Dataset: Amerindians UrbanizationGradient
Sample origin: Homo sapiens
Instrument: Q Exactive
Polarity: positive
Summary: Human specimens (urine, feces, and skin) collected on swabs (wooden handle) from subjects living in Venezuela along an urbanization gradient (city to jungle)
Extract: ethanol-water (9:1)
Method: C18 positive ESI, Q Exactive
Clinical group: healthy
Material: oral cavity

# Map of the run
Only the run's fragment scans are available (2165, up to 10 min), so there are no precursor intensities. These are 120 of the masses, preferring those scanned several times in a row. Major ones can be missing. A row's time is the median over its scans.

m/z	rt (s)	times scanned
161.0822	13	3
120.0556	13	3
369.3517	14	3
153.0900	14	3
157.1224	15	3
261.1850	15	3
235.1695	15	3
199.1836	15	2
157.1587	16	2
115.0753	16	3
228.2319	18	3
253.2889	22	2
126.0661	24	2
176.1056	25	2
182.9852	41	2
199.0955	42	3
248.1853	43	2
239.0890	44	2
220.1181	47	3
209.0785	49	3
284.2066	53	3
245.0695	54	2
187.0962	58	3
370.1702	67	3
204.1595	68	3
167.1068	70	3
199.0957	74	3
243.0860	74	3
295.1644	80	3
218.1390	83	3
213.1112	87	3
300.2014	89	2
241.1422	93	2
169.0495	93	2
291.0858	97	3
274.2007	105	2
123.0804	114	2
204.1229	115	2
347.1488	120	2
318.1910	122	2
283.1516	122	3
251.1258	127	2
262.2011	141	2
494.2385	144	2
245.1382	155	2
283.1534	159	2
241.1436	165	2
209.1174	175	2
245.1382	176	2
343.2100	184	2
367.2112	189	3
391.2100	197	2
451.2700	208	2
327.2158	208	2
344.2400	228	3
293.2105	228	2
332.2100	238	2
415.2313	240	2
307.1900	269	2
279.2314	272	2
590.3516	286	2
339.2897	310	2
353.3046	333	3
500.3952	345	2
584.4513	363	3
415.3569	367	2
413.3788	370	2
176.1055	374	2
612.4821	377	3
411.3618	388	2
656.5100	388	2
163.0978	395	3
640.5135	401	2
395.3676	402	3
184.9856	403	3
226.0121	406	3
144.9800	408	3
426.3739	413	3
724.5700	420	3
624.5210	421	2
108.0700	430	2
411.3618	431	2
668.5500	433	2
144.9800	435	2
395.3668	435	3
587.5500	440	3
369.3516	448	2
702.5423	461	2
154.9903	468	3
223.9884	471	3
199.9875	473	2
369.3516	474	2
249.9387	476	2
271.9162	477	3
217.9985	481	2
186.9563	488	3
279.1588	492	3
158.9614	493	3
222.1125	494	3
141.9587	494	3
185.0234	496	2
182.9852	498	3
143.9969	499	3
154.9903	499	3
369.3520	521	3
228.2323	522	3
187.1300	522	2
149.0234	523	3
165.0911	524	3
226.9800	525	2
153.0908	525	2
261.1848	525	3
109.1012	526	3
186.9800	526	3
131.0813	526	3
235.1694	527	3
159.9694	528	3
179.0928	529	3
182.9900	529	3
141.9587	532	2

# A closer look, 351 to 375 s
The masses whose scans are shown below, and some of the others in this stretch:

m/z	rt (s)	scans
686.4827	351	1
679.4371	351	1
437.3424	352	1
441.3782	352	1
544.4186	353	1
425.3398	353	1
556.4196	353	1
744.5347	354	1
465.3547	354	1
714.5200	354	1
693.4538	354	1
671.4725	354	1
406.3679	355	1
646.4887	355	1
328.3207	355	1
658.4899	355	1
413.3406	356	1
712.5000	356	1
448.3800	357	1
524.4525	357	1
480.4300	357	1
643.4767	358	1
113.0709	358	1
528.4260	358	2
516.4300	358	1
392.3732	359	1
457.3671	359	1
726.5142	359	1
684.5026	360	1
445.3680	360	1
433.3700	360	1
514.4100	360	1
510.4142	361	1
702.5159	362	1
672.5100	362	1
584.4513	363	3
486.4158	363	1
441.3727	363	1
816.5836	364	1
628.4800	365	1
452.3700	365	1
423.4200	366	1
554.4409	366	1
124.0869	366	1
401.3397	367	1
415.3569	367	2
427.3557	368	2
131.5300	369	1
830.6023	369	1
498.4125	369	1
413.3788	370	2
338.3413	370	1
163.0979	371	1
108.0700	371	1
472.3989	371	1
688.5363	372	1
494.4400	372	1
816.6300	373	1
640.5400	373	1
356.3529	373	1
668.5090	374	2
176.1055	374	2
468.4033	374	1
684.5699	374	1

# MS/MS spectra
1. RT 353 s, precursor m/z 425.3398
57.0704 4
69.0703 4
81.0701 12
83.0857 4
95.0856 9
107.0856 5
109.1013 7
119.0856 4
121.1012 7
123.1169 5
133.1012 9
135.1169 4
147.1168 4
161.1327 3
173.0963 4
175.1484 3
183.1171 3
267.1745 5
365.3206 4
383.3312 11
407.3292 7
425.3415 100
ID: Ion formula probably C29H45O2+. Confidence 0.89. Likely class: Steroids and steroid derivatives. This scan alone may not settle the call.
Assigned peaks:
- 57.0704 C4H9+
- 69.0703 C5H9+
- 81.0701 C6H9+
- 83.0857 C6H11+
- 95.0856 C7H11+
- 107.0856 C8H11+
- 109.1013 C8H13+
- 119.0856 C9H11+
- 123.1169 C9H15+
- 135.1169 C10H15+
- 147.1168 C11H15+
- 161.1327 C12H17+
- 173.0963 C12H13O+
- 175.1484 C13H19+
- 183.1171 C14H15+
- 267.1745 C19H23O+
- 365.3206 C27H41+ (C2H4O2 lost)
- 383.3312 C27H43O+ (C2H2O lost)
- 407.3292 C29H43O+ (H2O lost)
- 425.3415 C29H45O2+ (precursor)

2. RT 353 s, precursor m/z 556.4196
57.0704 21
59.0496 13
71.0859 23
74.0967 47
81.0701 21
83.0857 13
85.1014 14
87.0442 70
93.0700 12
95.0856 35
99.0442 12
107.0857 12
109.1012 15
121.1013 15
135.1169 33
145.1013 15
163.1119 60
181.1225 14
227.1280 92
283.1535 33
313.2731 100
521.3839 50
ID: Ion formula C31H58NO7+; adduct and structure open. Confidence 0.99. Likely class: Glycerolipids.
Assigned peaks:
- 57.0704 C4H9+
- 59.0496 C3H7O+
- 71.0859 C5H11+
- 81.0701 C6H9+
- 83.0857 C6H11+
- 85.1014 C6H13+
- 87.0442 C4H7O2+
- 93.0700 C7H9+
- 95.0856 C7H11+
- 99.0442 C5H7O2+
- 107.0857 C8H11+
- 109.1012 C8H13+
- 135.1169 C10H15+
- 145.1013 C11H13+
- 163.1119 C11H15O+
- 181.1225 C11H17O2+
- 227.1280 C12H19O4+
- 283.1535 C15H23O5+
- 313.2731 C19H37O3+
- 521.3839 C31H53O6+ (H2O + NH3 lost)

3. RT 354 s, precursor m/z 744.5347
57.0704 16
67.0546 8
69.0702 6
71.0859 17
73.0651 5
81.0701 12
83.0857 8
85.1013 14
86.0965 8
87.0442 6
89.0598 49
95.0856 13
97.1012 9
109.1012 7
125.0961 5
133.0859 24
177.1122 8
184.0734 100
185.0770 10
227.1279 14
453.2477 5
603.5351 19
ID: By mass alone: 109.1012 C8H13+, 97.1012 C7H13+, 95.0856 C7H11+, 89.0598 C4H9O2+, 87.0442 C4H7O2+, 86.0965 C5H12N+, 85.1013 C6H13+, 83.0857 C6H11+, 81.0701 C6H9+, 73.0651 C4H9O+, 71.0859 C5H11+, 69.0702 C5H9+, 67.0546 C5H7+, 57.0704 C4H9+. No formula scored well. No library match.

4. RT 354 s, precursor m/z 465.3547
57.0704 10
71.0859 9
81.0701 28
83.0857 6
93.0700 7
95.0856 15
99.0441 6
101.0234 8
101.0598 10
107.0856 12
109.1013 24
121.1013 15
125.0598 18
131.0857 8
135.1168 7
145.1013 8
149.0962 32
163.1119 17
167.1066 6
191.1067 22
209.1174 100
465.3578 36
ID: Ion formula probably C28H49O5+. Possibly formed in the source. Confidence 0.79.
Assigned peaks:
- 57.0704 C4H9+
- 71.0859 C5H11+
- 81.0701 C6H9+
- 83.0857 C6H11+
- 93.0700 C7H9+
- 95.0856 C7H11+
- 99.0441 C5H7O2+
- 101.0234 C4H5O3+
- 101.0598 C5H9O2+
- 107.0856 C8H11+
- 109.1013 C8H13+
- 125.0598 C7H9O2+
- 131.0857 C10H11+
- 135.1168 C10H15+
- 145.1013 C11H13+
- 149.0962 C10H13O+
- 163.1119 C11H15O+
- 167.1066 C10H15O2+
- 191.1067 C12H15O2+
- 209.1174 C12H17O3+
- 465.3578 C28H49O5+ (precursor)

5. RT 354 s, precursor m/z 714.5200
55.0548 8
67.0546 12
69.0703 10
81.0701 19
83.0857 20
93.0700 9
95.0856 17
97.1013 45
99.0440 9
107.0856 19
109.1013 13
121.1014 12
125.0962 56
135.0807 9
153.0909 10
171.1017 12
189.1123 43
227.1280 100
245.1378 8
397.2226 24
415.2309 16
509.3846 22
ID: By mass alone: 171.1017 C9H15O3+, 109.1013 C8H13+, 107.0856 C8H11+, 99.0440 C5H7O2+, 97.1013 C7H13+, 95.0856 C7H11+, 93.0700 C7H9+, 83.0857 C6H11+, 81.0701 C6H9+, 69.0703 C5H9+, 67.0546 C5H7+, 55.0548 C4H7+. No formula scored well. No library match.

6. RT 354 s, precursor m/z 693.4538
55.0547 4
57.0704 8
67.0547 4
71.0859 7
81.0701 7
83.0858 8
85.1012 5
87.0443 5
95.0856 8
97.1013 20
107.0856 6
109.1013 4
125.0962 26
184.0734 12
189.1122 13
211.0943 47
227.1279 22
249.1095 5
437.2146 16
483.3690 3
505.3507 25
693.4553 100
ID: Ion formula probably C37H66NaO10+.
Assigned peaks:
- 55.0547 C4H7+
- 57.0704 C4H9+
- 67.0547 C5H7+
- 71.0859 C5H11+
- 81.0701 C6H9+
- 83.0858 C6H11+
- 85.1012 C6H13+
- 87.0443 C4H7O2+
- 95.0856 C7H11+
- 97.1013 C7H13+
- 107.0856 C8H11+
- 109.1013 C8H13+
- 189.1122 C9H17O4+
- 211.0943 C9H16NaO4+
- 227.1279 C12H19O4+
- 249.1095 C12H18NaO4+
- 437.2146 C21H34NaO8+
- 483.3690 C28H51O6+
- 693.4553 C37H66NaO10+ (precursor)

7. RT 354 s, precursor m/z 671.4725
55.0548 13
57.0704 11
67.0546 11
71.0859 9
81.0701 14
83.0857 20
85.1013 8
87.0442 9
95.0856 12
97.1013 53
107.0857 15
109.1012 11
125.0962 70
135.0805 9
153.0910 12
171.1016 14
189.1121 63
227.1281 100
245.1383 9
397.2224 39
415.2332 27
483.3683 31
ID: Ion formula probably C37H67O10+.
Assigned peaks:
- 55.0548 C4H7+
- 57.0704 C4H9+
- 67.0546 C5H7+
- 71.0859 C5H11+
- 81.0701 C6H9+
- 83.0857 C6H11+
- 85.1013 C6H13+
- 87.0442 C4H7O2+
- 95.0856 C7H11+
- 97.1013 C7H13+
- 107.0857 C8H11+
- 109.1012 C8H13+
- 153.0910 C9H13O2+
- 171.1016 C9H15O3+
- 189.1121 C9H17O4+
- 227.1281 C12H19O4+
- 245.1383 C12H21O5+
- 397.2224 C21H33O7+
- 415.2332 C21H35O8+
- 483.3683 C28H51O6+

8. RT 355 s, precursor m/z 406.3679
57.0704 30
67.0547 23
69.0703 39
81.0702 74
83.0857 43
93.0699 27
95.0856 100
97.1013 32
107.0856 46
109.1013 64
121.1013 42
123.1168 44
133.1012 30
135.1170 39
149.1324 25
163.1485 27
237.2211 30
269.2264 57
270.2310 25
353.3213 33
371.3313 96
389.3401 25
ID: Likely formula C26H44O2 ([M+NH4]+, ion C26H48NO2+). Confidence 0.94.
Assigned peaks:
- 57.0704 C4H9+
- 67.0547 C5H7+
- 69.0703 C5H9+
- 81.0702 C6H9+
- 83.0857 C6H11+
- 93.0699 C7H9+
- 95.0856 C7H11+
- 97.1013 C7H13+
- 107.0856 C8H11+
- 109.1013 C8H13+
- 123.1168 C9H15+
- 135.1170 C10H15+
- 149.1324 C11H17+
- 163.1485 C12H19+
- 237.2211 C16H29O+
- 353.3213 C26H41+ (2 H2O + NH3 lost)
- 371.3313 C26H43O+ (H2O + NH3 lost)
- 389.3401 C26H45O2+ (NH3 lost)

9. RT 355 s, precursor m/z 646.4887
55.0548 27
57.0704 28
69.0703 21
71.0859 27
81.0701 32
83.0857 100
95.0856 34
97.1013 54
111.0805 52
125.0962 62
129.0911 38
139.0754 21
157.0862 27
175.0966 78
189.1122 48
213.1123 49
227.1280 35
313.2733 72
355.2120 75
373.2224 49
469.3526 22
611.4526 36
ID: Ion formula probably C35H68NO9+.
Assigned peaks:
- 55.0548 C4H7+
- 57.0704 C4H9+
- 69.0703 C5H9+
- 71.0859 C5H11+
- 81.0701 C6H9+
- 83.0857 C6H11+
- 95.0856 C7H11+
- 97.1013 C7H13+
- 111.0805 C7H11O+
- 129.0911 C7H13O2+
- 139.0754 C8H11O2+
- 157.0862 C8H13O3+
- 175.0966 C8H15O4+
- 189.1122 C9H17O4+
- 213.1123 C11H17O4+
- 227.1280 C12H19O4+
- 313.2733 C19H37O3+
- 355.2120 C19H31O6+
- 373.2224 C19H33O7+
- 469.3526 C27H49O6+
- 611.4526 C35H63O8+ (H2O + NH3 lost)

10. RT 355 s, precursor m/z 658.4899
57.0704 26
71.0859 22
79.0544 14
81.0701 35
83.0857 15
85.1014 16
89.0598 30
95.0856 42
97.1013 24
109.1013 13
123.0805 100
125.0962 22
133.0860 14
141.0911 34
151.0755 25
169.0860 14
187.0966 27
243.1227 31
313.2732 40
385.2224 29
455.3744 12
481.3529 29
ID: Likely formula C36H64O9 ([M+NH4]+, ion C36H68NO9+). Confidence 0.97.
Assigned peaks:
- 57.0704 C4H9+
- 71.0859 C5H11+
- 79.0544 C6H7+
- 81.0701 C6H9+
- 83.0857 C6H11+
- 85.1014 C6H13+
- 95.0856 C7H11+
- 97.1013 C7H13+
- 109.1013 C8H13+
- 141.0911 C8H13O2+
- 151.0755 C9H11O2+
- 169.0860 C9H13O3+
- 187.0966 C9H15O4+
- 243.1227 C12H19O5+
- 313.2732 C19H37O3+
- 385.2224 C20H33O7+
- 455.3744 C27H51O5+
- 481.3529 C28H49O6+

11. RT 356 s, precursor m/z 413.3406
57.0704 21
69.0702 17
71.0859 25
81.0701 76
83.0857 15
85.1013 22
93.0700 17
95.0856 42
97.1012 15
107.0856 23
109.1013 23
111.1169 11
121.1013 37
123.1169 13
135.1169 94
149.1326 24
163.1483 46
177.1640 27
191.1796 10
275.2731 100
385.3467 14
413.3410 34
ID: Ion formula C28H45O2+; adduct and structure open. Confidence 0.96.
Assigned peaks:
- 57.0704 C4H9+
- 69.0702 C5H9+
- 71.0859 C5H11+
- 81.0701 C6H9+
- 83.0857 C6H11+
- 85.1013 C6H13+
- 93.0700 C7H9+
- 95.0856 C7H11+
- 97.1012 C7H13+
- 107.0856 C8H11+
- 109.1013 C8H13+
- 111.1169 C8H15+
- 123.1169 C9H15+
- 135.1169 C10H15+
- 149.1326 C11H17+
- 163.1483 C12H19+
- 177.1640 C13H21+
- 191.1796 C14H23+
- 275.2731 C20H35+
- 385.3467 C27H45O+ (CO lost)
- 413.3410 C28H45O2+ (precursor)

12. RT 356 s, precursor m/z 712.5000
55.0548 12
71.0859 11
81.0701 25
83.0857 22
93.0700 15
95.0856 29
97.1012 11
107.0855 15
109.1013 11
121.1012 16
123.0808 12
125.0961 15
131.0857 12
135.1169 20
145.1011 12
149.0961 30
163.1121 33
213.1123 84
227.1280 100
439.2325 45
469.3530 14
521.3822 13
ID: Likely formula C39H66O10 ([M+NH4]+, ion C39H70NO10+). Confidence 0.81.
Assigned peaks:
- 55.0548 C4H7+
- 71.0859 C5H11+
- 81.0701 C6H9+
- 83.0857 C6H11+
- 93.0700 C7H9+
- 95.0856 C7H11+
- 97.1012 C7H13+
- 107.0855 C8H11+
- 109.1013 C8H13+
- 131.0857 C10H11+
- 135.1169 C10H15+
- 145.1011 C11H13+
- 149.0961 C10H13O+
- 163.1121 C11H15O+
- 213.1123 C11H17O4+
- 227.1280 C12H19O4+
- 439.2325 C23H35O8+
- 469.3530 C27H49O6+
- 521.3822 C31H53O6+

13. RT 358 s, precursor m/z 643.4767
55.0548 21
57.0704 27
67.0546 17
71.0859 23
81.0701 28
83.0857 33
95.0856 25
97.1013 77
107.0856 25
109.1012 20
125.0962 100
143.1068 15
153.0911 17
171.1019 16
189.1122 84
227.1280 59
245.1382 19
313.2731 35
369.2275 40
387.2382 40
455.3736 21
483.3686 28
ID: Likely formula C36H66O9 ([M+H]+, ion C36H67O9+). Confidence 0.99.
Assigned peaks:
- 55.0548 C4H7+
- 57.0704 C4H9+
- 67.0546 C5H7+
- 71.0859 C5H11+
- 81.0701 C6H9+
- 83.0857 C6H11+
- 95.0856 C7H11+
- 97.1013 C7H13+
- 107.0856 C8H11+
- 109.1012 C8H13+
- 143.1068 C8H15O2+
- 153.0911 C9H13O2+
- 171.1019 C9H15O3+
- 189.1122 C9H17O4+
- 227.1280 C12H19O4+
- 245.1382 C12H21O5+
- 313.2731 C19H37O3+
- 369.2275 C20H33O6+
- 387.2382 C20H35O7+
- 455.3736 C27H51O5+
- 483.3686 C28H51O6+

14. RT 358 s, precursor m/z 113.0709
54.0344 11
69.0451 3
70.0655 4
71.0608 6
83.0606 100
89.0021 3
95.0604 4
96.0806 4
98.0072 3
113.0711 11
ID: Ion formula C5H9N2O+; adduct and structure open. Confidence 1.00.
Assigned peaks:
- 54.0344 C3H4N+ (C2H5NO lost)
- 71.0608 C3H7N2+ (C2H2O lost)
- 83.0606 C4H7N2+ (CH2O lost)
- 113.0711 C5H9N2O+ (precursor)
Chance of each structure for C5H8N2O [M+H]+:
- 2H-pyrimidin-1-ylmethanol, OCN1C=CC=NC1 24%
- N#CCCN1COC1 (in silico) 3%
- none of these 73%

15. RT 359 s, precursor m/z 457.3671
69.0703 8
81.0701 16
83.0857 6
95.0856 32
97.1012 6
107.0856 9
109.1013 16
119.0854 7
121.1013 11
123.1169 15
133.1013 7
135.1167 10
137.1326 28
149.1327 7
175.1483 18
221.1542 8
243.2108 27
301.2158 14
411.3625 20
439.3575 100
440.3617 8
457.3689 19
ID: Likely formula C30H48O3 ([M+H]+, ion C30H49O3+). Confidence 0.97.
Assigned peaks:
- 69.0703 C5H9+
- 81.0701 C6H9+
- 83.0857 C6H11+
- 95.0856 C7H11+
- 97.1012 C7H13+
- 107.0856 C8H11+
- 109.1013 C8H13+
- 119.0854 C9H11+
- 123.1169 C9H15+
- 135.1167 C10H15+
- 137.1326 C10H17+
- 149.1327 C11H17+
- 175.1483 C13H19+
- 221.1542 C14H21O2+
- 243.2108 C18H27+
- 301.2158 C20H29O2+
- 411.3625 C29H47O+ (CH2O2 lost)
- 439.3575 C30H47O2+ (H2O lost)
- 457.3689 C30H49O3+ (precursor)

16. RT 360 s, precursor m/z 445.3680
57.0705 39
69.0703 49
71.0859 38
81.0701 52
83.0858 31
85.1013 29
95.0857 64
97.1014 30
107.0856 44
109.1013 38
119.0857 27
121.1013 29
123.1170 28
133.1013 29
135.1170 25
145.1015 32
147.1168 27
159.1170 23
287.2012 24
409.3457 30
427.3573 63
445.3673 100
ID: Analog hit: cholestan-6-oxo-3,5-diol (LMST01010126) | CC(C)CCCC(C)C1CCC2C3CC(=O)C4(O)CC(O)CCC4(C)C3CCC12C | [M+H-H2O]+ | delta +44.0262 | +C2H4O. Ion formula C29H49O3+. Treat the relationship as a lead only.
Assigned peaks:
- 57.0705 C4H9+
- 69.0703 C5H9+
- 71.0859 C5H11+
- 81.0701 C6H9+
- 83.0858 C6H11+
- 95.0857 C7H11+
- 97.1014 C7H13+
- 107.0856 C8H11+
- 109.1013 C8H13+
- 119.0857 C9H11+
- 123.1170 C9H15+
- 135.1170 C10H15+
- 145.1015 C11H13+
- 147.1168 C11H15+
- 159.1170 C12H15+
- 409.3457 C29H45O+ (2 H2O lost)
- 427.3573 C29H47O2+ (H2O lost)
- 445.3673 C29H49O3+ (precursor)

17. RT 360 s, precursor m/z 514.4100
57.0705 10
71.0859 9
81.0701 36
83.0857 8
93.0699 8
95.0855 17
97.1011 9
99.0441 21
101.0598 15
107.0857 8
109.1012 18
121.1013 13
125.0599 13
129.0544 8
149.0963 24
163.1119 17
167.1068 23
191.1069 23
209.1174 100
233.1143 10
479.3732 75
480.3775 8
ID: Likely formula C29H52O6 ([M+NH4]+, ion C29H56NO6+). Confidence 0.99.
Assigned peaks:
- 57.0705 C4H9+
- 71.0859 C5H11+
- 81.0701 C6H9+
- 83.0857 C6H11+
- 93.0699 C7H9+
- 95.0855 C7H11+
- 97.1011 C7H13+
- 99.0441 C5H7O2+
- 101.0598 C5H9O2+
- 107.0857 C8H11+
- 109.1012 C8H13+
- 125.0599 C7H9O2+
- 129.0544 C6H9O3+
- 149.0963 C10H13O+
- 163.1119 C11H15O+
- 167.1068 C10H15O2+
- 191.1069 C12H15O2+
- 209.1174 C12H17O3+
- 479.3732 C29H51O5+ (H2O + NH3 lost)

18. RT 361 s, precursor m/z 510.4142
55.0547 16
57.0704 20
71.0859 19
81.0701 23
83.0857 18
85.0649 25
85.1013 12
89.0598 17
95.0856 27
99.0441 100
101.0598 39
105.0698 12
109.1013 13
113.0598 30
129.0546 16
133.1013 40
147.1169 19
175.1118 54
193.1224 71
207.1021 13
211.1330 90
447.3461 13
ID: Likely formula C30H52O5 ([M+NH4]+, ion C30H56NO5+). Confidence 0.91.
Assigned peaks:
- 55.0547 C4H7+
- 57.0704 C4H9+
- 71.0859 C5H11+
- 81.0701 C6H9+
- 83.0857 C6H11+
- 85.0649 C5H9O+
- 85.1013 C6H13+
- 95.0856 C7H11+
- 99.0441 C5H7O2+
- 101.0598 C5H9O2+
- 105.0698 C8H9+
- 109.1013 C8H13+
- 113.0598 C6H9O2+
- 129.0546 C6H9O3+
- 147.1169 C11H15+
- 175.1118 C12H15O+
- 193.1224 C12H17O2+
- 207.1021 C12H15O3+
- 211.1330 C12H19O3+
- 447.3461 C28H47O4+

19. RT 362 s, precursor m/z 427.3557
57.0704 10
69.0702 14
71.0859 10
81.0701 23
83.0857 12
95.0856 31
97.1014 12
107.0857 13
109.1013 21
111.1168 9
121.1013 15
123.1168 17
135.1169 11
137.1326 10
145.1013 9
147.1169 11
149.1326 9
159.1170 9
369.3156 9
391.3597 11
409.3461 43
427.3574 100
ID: Ion formula C29H47O2+; adduct and structure open. Confidence 1.00.
Assigned peaks:
- 57.0704 C4H9+
- 69.0702 C5H9+
- 71.0859 C5H11+
- 81.0701 C6H9+
- 83.0857 C6H11+
- 95.0856 C7H11+
- 97.1014 C7H13+
- 107.0857 C8H11+
- 109.1013 C8H13+
- 111.1168 C8H15+
- 123.1168 C9H15+
- 135.1169 C10H15+
- 137.1326 C10H17+
- 145.1013 C11H13+
- 147.1169 C11H15+
- 149.1326 C11H17+
- 159.1170 C12H15+
- 369.3156 C26H41O+ (C3H6O lost)
- 409.3461 C29H45O+ (H2O lost)
- 427.3574 C29H47O2+ (precursor)

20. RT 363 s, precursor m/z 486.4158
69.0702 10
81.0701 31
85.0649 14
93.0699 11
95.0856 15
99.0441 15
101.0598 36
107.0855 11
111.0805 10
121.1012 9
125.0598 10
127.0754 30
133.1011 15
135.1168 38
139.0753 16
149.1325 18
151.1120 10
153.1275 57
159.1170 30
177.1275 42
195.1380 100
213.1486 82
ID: Likely formula C28H52O5 ([M+NH4]+, ion C28H56NO5+). Confidence 0.94.
Assigned peaks:
- 69.0702 C5H9+
- 81.0701 C6H9+
- 85.0649 C5H9O+
- 93.0699 C7H9+
- 95.0856 C7H11+
- 99.0441 C5H7O2+
- 101.0598 C5H9O2+
- 107.0855 C8H11+
- 111.0805 C7H11O+
- 125.0598 C7H9O2+
- 127.0754 C7H11O2+
- 135.1168 C10H15+
- 139.0753 C8H11O2+
- 149.1325 C11H17+
- 151.1120 C10H15O+
- 153.1275 C10H17O+
- 159.1170 C12H15+
- 177.1275 C12H17O+
- 195.1380 C12H19O2+
- 213.1486 C12H21O3+

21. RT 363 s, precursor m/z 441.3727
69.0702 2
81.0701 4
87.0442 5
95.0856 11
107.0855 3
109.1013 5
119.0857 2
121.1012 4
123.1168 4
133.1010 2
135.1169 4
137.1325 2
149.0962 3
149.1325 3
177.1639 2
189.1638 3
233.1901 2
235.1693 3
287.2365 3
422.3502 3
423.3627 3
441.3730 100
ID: Tentative: 11-oxo-alpha-amyrin (C30H48O2, [M+H]+), CC1CCC2(C)CCC3(C)C(=CC(=O)C4C5(C)CCC(O)C(C)(C)C5CCC43C)C2C1C, or a close isomer. Compound class: Prenol lipids.
Assigned peaks:
- 69.0702 C5H9+
- 81.0701 C6H9+
- 95.0856 C7H11+
- 107.0855 C8H11+
- 109.1013 C8H13+
- 119.0857 C9H11+
- 123.1168 C9H15+
- 135.1169 C10H15+
- 137.1325 C10H17+
- 149.0962 C10H13O+
- 149.1325 C11H17+
- 177.1639 C13H21+
- 189.1638 C14H21+
- 233.1901 C16H25O+
- 235.1693 C15H23O2+
- 287.2365 C20H31O+
- 423.3627 C30H47O+ (H2O lost)
- 441.3730 C30H49O2+ (precursor)

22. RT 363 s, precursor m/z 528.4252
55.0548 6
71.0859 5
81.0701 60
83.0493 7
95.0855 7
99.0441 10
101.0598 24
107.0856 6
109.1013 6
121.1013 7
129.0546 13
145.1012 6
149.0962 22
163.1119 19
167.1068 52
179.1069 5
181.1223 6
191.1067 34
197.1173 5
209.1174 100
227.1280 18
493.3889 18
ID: Likely formula C30H54O6 ([M+NH4]+, ion C30H58NO6+). Confidence 0.96.
Assigned peaks:
- 55.0548 C4H7+
- 71.0859 C5H11+
- 81.0701 C6H9+
- 83.0493 C5H7O+
- 95.0855 C7H11+
- 99.0441 C5H7O2+
- 101.0598 C5H9O2+
- 107.0856 C8H11+
- 109.1013 C8H13+
- 129.0546 C6H9O3+
- 145.1012 C11H13+
- 149.0962 C10H13O+
- 163.1119 C11H15O+
- 167.1068 C10H15O2+
- 179.1069 C11H15O2+
- 181.1223 C11H17O2+
- 191.1067 C12H15O2+
- 197.1173 C11H17O3+
- 209.1174 C12H17O3+
- 227.1280 C12H19O4+
- 493.3889 C30H53O5+ (H2O + NH3 lost)

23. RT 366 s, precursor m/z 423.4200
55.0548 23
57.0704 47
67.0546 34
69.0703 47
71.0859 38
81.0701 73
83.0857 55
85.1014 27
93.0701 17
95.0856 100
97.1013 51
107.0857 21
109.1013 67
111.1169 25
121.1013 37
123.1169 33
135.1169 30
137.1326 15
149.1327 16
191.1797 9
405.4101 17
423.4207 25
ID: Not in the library, but it fragments like FA 22:1 offset by +84.0939 = +C6H12. Formula C28H54O2, [M+H]+. Likely change: C6H12 more (longer chain).
Assigned peaks:
- 55.0548 C4H7+
- 57.0704 C4H9+
- 67.0546 C5H7+
- 69.0703 C5H9+
- 71.0859 C5H11+
- 81.0701 C6H9+
- 83.0857 C6H11+
- 85.1014 C6H13+
- 93.0701 C7H9+
- 95.0856 C7H11+
- 97.1013 C7H13+
- 107.0857 C8H11+
- 109.1013 C8H13+
- 111.1169 C8H15+
- 123.1169 C9H15+
- 135.1169 C10H15+
- 137.1326 C10H17+
- 149.1327 C11H17+
- 191.1797 C14H23+
- 405.4101 C28H53O+ (H2O lost)
- 423.4207 C28H55O2+ (precursor)

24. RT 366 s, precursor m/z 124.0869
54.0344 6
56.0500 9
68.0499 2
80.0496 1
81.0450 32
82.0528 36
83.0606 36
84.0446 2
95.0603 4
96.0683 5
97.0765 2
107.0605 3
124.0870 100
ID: Ion formula C6H10N3+; adduct and structure open. Confidence 1.00.
Assigned peaks:
- 54.0344 C3H4N+ (C3H6N2 lost)
- 56.0500 C3H6N+ (C3H4N2 lost)
- 68.0499 C4H6N+ (C2H4N2 lost)
- 81.0450 C4H5N2+ (C2H5N lost)
- 83.0606 C4H7N2+ (C2H3N lost)
- 95.0603 C5H7N2+ (CH3N lost)
- 97.0765 C5H9N2+ (HCN lost)
- 107.0605 C6H7N2+ (NH3 lost)
- 124.0870 C6H10N3+ (precursor)

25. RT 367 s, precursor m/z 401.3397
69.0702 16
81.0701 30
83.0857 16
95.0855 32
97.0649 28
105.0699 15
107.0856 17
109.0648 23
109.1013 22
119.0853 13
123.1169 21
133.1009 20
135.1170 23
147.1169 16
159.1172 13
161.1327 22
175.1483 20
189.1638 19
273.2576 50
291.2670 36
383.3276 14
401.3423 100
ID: Ion formula C27H45O2+; adduct and structure open. Confidence 0.93.
Assigned peaks:
- 69.0702 C5H9+
- 81.0701 C6H9+
- 83.0857 C6H11+
- 95.0855 C7H11+
- 97.0649 C6H9O+
- 105.0699 C8H9+
- 107.0856 C8H11+
- 109.0648 C7H9O+
- 109.1013 C8H13+
- 119.0853 C9H11+
- 123.1169 C9H15+
- 135.1170 C10H15+
- 147.1169 C11H15+
- 159.1172 C12H15+
- 161.1327 C12H17+
- 175.1483 C13H19+
- 189.1638 C14H21+
- 273.2576 C20H33+
- 401.3423 C27H45O2+ (precursor)

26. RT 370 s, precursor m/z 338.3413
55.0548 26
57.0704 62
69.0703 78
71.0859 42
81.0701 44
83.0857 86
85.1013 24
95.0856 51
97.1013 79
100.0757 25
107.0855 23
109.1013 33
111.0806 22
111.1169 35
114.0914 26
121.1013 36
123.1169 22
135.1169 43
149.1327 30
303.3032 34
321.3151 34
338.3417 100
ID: Ion formula C22H44NO+; adduct and structure open. Confidence 1.00. Likely class: Fatty Acyls.
Assigned peaks:
- 55.0548 C4H7+
- 57.0704 C4H9+
- 69.0703 C5H9+
- 71.0859 C5H11+
- 81.0701 C6H9+
- 83.0857 C6H11+
- 85.1013 C6H13+
- 95.0856 C7H11+
- 97.1013 C7H13+
- 100.0757 C5H10NO+
- 107.0855 C8H11+
- 109.1013 C8H13+
- 111.0806 C7H11O+
- 111.1169 C8H15+
- 114.0914 C6H12NO+
- 123.1169 C9H15+
- 135.1169 C10H15+
- 149.1327 C11H17+
- 321.3151 C22H41O+ (NH3 lost)
- 338.3417 C22H44NO+ (precursor)

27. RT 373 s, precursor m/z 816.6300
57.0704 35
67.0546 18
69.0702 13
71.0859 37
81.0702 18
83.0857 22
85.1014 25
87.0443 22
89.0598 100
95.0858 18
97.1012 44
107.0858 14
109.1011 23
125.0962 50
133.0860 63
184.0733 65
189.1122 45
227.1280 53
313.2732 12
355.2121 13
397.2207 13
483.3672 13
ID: By mass alone: 109.1011 C8H13+, 107.0858 C8H11+, 97.1012 C7H13+, 95.0858 C7H11+, 89.0598 C4H9O2+, 87.0443 C4H7O2+, 85.1014 C6H13+, 83.0857 C6H11+, 81.0702 C6H9+, 71.0859 C5H11+, 69.0702 C5H9+, 67.0546 C5H7+, 57.0704 C4H9+. No formula scored well. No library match.

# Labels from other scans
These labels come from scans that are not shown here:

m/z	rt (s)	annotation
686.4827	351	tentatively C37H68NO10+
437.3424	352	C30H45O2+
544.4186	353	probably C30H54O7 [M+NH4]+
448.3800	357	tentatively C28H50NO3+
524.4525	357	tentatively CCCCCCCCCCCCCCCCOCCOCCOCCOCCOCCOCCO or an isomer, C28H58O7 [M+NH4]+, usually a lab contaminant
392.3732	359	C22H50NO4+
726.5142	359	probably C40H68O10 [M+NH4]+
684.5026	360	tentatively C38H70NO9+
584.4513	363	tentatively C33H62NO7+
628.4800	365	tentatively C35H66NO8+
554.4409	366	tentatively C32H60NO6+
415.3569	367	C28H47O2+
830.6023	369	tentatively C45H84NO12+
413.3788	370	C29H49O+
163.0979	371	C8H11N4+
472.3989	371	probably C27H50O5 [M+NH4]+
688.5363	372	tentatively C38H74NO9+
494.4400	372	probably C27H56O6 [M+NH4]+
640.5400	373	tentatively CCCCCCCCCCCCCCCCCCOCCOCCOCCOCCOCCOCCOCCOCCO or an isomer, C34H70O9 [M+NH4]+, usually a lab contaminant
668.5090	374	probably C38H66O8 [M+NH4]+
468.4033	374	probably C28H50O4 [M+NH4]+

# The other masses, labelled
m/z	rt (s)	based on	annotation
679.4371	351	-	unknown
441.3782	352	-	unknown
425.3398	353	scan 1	tentatively C29H45O2+
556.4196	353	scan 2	C31H58NO7+
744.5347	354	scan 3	unknown
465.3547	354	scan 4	tentatively C28H49O5+
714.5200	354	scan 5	unknown
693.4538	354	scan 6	tentatively C37H66NaO10+
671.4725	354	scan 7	tentatively C37H67O10+
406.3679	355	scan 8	probably C26H44O2 [M+NH4]+
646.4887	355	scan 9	tentatively C35H68NO9+
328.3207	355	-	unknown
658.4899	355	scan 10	probably C36H64O9 [M+NH4]+
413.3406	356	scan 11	C28H45O2+
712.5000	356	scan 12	probably C39H66O10 [M+NH4]+
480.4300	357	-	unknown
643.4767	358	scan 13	probably C36H66O9 [M+H]+
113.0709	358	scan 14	C5H9N2O+
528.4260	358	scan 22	probably C30H54O6 [M+NH4]+
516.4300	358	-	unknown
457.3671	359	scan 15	probably C30H48O3 [M+H]+
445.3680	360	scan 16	C29H49O3+
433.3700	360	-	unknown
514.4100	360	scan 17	probably C29H52O6 [M+NH4]+
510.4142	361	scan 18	probably C30H52O5 [M+NH4]+
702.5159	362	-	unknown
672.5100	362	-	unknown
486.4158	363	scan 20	probably C28H52O5 [M+NH4]+
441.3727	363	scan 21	tentatively 11-oxo-alpha-amyrin or an isomer, C30H48O2 [M+H]+
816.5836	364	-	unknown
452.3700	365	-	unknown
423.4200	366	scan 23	probably C28H54O2 [M+H]+
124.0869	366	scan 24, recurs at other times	C6H10N3+ (perhaps background, or a peak's tail)
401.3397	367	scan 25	C27H45O2+
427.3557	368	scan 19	C29H47O2+
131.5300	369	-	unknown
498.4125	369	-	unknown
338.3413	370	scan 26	C22H44NO+
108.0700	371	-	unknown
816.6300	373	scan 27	unknown
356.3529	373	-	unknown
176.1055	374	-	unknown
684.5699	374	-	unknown